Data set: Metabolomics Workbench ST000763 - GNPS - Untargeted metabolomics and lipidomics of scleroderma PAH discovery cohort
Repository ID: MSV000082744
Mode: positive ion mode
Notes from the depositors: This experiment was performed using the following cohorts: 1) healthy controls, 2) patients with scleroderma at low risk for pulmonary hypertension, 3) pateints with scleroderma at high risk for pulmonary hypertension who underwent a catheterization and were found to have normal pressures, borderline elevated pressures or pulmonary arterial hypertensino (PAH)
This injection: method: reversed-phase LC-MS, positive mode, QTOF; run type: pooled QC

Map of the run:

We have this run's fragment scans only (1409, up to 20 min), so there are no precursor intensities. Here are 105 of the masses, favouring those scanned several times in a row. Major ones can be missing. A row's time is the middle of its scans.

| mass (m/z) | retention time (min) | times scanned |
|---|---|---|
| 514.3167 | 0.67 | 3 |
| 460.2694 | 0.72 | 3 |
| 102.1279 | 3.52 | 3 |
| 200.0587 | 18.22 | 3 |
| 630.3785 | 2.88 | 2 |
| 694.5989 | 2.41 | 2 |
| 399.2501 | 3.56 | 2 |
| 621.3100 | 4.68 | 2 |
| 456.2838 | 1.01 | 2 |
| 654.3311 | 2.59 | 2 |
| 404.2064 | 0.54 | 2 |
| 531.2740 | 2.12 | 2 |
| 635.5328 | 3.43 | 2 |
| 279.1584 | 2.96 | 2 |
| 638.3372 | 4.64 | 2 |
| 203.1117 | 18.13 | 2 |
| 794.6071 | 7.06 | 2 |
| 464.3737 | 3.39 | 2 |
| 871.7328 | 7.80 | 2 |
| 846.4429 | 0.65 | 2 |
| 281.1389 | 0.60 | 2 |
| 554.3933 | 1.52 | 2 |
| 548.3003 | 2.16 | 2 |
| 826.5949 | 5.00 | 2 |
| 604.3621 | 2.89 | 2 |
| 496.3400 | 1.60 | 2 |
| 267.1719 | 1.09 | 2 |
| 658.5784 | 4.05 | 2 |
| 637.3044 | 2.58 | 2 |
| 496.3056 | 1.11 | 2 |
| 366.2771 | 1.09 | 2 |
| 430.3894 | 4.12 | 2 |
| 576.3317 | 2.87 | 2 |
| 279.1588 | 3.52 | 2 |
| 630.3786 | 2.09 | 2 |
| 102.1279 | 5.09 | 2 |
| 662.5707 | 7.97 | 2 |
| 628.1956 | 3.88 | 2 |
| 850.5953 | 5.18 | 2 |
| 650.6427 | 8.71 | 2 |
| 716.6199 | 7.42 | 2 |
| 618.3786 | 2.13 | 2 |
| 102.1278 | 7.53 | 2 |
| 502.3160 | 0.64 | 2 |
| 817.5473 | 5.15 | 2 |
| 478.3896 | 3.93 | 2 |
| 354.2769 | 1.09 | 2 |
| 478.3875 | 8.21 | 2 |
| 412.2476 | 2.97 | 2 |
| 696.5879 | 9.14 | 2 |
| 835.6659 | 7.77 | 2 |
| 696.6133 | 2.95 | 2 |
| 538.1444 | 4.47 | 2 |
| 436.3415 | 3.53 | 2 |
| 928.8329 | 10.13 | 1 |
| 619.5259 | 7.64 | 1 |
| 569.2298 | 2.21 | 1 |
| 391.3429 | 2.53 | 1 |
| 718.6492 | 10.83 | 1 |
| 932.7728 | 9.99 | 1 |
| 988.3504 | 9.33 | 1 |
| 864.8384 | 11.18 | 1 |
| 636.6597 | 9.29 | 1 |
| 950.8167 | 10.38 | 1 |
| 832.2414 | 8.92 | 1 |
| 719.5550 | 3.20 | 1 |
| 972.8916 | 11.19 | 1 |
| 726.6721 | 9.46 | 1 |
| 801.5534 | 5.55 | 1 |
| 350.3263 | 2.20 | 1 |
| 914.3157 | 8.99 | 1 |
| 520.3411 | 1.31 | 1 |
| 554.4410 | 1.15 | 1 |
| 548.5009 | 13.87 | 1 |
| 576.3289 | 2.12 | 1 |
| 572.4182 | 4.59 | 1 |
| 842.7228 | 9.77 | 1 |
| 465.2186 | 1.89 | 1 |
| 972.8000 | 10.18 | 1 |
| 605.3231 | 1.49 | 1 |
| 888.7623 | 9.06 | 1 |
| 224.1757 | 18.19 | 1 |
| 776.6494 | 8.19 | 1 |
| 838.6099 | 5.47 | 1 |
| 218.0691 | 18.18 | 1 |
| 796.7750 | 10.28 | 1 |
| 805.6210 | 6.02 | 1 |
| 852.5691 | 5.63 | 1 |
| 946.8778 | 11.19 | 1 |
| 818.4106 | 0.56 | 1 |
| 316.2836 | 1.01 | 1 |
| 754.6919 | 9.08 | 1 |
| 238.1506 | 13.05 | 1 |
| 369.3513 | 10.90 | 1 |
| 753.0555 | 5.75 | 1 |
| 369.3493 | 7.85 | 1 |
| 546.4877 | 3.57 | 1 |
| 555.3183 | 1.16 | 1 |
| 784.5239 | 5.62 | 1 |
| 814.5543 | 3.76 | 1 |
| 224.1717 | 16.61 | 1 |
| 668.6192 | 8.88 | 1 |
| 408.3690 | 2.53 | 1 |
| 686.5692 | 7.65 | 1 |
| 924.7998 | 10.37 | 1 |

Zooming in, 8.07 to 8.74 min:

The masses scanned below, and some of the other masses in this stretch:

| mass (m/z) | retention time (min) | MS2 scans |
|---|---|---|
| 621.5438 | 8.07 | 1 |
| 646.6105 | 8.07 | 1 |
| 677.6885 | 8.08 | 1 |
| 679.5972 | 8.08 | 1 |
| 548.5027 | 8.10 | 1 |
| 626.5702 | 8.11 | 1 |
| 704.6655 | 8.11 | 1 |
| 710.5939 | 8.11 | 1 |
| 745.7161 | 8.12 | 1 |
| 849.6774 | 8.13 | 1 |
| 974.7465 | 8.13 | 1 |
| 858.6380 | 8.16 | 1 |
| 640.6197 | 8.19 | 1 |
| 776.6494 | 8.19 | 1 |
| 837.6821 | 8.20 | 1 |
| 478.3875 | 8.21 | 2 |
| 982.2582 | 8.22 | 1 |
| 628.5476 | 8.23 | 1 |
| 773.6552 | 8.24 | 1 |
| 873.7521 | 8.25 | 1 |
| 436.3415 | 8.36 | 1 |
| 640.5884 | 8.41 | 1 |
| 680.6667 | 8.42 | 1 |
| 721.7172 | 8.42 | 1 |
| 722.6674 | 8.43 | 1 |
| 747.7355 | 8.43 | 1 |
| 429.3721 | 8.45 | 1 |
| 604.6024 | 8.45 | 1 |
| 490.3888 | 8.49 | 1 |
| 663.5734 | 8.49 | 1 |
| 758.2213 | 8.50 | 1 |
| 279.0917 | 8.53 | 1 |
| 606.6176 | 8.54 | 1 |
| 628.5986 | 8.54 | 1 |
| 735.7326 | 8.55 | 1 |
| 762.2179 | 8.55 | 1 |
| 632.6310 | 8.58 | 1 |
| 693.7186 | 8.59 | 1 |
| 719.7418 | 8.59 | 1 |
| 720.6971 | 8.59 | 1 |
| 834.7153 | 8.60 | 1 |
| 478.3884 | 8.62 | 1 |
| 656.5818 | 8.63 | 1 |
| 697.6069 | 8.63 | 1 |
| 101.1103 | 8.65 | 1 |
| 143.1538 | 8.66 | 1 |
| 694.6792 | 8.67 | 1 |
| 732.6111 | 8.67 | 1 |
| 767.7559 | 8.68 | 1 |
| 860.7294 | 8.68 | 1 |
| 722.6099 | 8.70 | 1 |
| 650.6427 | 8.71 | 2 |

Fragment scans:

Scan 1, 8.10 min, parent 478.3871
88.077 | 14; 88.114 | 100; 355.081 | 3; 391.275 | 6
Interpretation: Ion formula probably C29H52NO4+. A better scan would help confirm this.

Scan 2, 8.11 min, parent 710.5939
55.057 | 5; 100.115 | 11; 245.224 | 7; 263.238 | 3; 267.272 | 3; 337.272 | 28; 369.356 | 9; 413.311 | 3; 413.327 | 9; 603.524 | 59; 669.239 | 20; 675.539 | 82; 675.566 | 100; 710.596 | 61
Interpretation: Ion formula probably C42H80NO7+.

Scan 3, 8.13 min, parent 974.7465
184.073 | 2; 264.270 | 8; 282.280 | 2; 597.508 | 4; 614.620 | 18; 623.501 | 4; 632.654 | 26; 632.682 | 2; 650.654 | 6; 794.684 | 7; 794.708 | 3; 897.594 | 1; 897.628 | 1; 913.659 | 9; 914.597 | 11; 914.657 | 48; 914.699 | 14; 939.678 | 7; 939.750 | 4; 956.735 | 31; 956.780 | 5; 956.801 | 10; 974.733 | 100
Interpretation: Composition C54H104NO13+; not identified further. A better scan would help confirm this.

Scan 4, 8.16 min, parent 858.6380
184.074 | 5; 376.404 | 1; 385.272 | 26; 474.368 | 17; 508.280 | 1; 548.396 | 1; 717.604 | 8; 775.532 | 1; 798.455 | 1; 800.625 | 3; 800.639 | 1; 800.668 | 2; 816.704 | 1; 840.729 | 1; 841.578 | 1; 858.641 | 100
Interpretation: Likely the lipid PE O-46:8 (C51H88NO7P, [M+H]+). A better scan would help confirm this.

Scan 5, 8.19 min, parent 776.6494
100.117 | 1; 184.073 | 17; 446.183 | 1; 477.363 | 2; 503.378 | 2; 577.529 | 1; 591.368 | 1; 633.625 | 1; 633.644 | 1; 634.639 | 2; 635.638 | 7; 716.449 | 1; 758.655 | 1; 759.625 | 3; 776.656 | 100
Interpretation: Ion formula probably C44H91NO7P+.

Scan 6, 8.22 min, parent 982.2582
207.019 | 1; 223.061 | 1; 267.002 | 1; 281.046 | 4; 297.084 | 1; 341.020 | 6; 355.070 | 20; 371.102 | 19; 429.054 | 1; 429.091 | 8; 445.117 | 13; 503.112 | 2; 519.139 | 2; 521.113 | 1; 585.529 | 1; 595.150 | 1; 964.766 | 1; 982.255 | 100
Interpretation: Reads as siloxane background ion.

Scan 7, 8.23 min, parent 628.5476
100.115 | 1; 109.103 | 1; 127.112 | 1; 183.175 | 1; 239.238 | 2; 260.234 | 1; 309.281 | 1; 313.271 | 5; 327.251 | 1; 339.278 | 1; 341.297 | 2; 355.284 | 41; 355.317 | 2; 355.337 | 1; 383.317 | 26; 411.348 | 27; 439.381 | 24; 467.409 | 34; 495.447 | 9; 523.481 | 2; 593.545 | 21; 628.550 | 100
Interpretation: Composition C37H74NO6+; not identified further. Class: Glycerolipids.

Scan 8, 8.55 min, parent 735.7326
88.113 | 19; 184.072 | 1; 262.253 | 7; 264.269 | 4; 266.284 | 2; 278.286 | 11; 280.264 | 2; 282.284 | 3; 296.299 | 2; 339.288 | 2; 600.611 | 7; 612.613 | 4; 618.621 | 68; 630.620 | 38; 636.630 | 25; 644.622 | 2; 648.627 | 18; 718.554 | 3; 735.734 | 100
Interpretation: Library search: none. Formula candidates: C47H95N2O3+ 0.36. Small ions: 88.113 C5H14N+.

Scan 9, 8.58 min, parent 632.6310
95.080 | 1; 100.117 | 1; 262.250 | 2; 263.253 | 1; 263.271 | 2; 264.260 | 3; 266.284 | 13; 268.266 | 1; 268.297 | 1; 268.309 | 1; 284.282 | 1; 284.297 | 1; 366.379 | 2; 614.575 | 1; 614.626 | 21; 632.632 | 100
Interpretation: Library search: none. Formula candidates: C42H82NO2+ 0.51. Losses from the precursor: H2O to 614.626.

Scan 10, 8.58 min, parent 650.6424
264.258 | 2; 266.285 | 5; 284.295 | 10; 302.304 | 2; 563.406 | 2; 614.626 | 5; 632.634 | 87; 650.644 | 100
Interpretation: A weak lead: Cer 42:1;O2, C42H83NO3, [M+H]+.

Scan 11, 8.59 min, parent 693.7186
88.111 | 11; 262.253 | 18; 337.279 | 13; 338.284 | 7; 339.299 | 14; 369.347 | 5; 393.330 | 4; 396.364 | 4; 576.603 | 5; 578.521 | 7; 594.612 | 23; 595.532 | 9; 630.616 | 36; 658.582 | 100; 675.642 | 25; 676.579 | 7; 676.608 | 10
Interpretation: Reads as inorganic or metal-containing ion.

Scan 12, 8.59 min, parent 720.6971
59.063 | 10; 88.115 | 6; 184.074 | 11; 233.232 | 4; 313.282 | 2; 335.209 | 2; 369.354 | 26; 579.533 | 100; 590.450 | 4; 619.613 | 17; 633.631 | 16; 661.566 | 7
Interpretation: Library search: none. Formula candidates: C45H90N3O3+ 0.38.

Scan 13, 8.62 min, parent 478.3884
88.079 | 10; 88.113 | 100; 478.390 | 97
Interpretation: Ion formula probably C29H52NO4+.

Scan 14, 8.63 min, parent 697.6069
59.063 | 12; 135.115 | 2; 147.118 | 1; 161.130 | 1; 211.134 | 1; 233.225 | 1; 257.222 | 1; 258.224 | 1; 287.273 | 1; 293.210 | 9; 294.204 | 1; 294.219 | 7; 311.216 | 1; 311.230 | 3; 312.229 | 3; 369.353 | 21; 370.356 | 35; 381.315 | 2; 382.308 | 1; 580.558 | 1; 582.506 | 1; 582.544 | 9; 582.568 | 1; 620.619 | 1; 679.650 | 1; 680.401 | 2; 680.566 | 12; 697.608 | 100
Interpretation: Composition C41H81N2O6+; not identified further. Another ion of the same compound would help confirm this.

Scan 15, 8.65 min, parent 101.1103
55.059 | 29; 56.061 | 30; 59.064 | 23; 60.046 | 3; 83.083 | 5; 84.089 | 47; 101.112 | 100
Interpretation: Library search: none. No confident formula. Losses from the precursor: C3H6 to 59.064.

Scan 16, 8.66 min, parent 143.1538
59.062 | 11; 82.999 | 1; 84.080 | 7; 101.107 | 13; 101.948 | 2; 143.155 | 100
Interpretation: Ion C8H19N2+, likely [M+H]+ of C8H18N2; structure open. Class: Organonitrogen compounds.
Candidates for C8H18N2 [M+H]+, with the chance of each: N,N'-di(propan-2-yl)ethene-1,2-diamine, CC(C)NC=CNC(C)C (6%); N,N'-di(propan-2-yl)ethanimidamide, CC(=NC(C)C)NC(C)C (6%); not listed (88%)

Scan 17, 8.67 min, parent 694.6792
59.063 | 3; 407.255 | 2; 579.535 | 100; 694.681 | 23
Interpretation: Reads as inorganic or metal-containing ion.

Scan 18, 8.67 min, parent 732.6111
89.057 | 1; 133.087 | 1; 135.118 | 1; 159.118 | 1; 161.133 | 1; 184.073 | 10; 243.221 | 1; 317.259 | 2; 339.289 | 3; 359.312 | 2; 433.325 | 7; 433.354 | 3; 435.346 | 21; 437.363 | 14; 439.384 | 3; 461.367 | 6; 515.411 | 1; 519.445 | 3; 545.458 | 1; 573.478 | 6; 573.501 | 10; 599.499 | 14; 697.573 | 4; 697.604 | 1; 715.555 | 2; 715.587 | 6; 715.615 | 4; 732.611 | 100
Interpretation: The ion is best explained as C45H82NO6+.

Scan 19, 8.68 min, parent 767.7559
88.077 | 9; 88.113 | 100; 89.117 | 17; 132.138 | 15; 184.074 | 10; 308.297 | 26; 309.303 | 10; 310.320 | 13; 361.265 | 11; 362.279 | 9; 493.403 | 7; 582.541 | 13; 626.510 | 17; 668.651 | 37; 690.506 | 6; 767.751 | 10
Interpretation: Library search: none. No confident formula. Small ions: 132.138 C7H18NO+, 88.113 C5H14N+, 88.077 C4H10NO+.

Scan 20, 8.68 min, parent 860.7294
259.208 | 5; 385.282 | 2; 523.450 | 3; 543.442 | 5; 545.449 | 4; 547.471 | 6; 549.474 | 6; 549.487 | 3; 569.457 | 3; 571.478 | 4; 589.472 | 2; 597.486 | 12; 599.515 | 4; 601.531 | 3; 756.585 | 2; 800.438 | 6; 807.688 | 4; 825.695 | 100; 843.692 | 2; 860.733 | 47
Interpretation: Ion C53H98NO7+, likely [M+NH4]+ of C53H94O7; structure open.

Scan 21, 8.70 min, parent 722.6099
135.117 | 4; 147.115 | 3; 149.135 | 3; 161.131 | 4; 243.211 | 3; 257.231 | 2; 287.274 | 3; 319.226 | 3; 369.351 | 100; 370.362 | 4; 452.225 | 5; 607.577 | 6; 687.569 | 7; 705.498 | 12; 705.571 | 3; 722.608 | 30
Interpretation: Likely the lipid CE 20:4;O2 (C47H76O4, [M+NH4]+).

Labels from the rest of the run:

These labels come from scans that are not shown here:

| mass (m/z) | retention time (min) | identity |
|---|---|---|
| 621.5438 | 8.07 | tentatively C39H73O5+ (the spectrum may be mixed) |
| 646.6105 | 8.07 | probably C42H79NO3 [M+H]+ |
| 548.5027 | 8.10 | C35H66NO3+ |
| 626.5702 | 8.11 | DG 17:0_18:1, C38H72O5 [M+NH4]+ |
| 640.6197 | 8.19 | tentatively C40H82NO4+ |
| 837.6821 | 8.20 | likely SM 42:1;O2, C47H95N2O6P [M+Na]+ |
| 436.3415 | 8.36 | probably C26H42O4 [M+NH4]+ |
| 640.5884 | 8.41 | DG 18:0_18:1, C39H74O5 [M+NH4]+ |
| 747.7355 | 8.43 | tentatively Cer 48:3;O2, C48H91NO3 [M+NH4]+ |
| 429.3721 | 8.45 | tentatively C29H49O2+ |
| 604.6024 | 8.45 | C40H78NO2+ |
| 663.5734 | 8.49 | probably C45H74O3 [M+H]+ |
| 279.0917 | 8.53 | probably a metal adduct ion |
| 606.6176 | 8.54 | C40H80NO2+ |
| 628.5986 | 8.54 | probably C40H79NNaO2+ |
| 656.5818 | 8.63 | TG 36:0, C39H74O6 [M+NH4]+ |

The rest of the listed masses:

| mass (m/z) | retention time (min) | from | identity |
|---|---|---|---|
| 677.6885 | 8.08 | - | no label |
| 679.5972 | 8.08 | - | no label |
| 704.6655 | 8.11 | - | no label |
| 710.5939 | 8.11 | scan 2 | tentatively C42H80NO7+ |
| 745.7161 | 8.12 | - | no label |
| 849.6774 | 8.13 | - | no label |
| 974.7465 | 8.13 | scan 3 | probably C54H104NO13+ |
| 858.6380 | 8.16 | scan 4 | likely PE O-46:8, C51H88NO7P [M+H]+ |
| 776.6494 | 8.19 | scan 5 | tentatively C44H91NO7P+ |
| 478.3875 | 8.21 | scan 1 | tentatively C29H52NO4+ |
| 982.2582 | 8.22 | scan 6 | probably a siloxane background ion |
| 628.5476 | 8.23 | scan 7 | C37H74NO6+ |
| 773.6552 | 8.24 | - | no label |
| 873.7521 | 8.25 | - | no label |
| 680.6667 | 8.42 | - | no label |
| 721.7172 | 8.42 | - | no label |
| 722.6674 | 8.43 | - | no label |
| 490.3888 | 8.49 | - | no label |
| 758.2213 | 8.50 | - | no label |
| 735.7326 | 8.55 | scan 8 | no label |
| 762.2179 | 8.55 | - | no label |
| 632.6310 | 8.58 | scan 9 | no label |
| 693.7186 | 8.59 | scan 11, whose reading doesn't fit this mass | no label |
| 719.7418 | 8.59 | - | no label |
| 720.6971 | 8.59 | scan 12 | no label |
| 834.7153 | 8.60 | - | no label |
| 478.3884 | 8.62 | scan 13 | tentatively C29H52NO4+ |
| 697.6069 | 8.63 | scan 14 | probably C41H81N2O6+ |
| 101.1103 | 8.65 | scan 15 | no label |
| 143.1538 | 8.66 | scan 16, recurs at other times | probably C8H18N2 [M+H]+ (perhaps background, or a peak's tail) |
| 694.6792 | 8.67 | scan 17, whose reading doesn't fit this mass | no label |
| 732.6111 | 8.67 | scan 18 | C45H82NO6+ |
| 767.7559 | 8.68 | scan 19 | no label |
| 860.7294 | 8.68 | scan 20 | probably C53H94O7 [M+NH4]+ |
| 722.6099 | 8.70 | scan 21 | likely CE 20:4;O2, C47H76O4 [M+NH4]+ |
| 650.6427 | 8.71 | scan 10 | tentatively Cer 42:1;O2, C42H83NO3 [M+H]+ |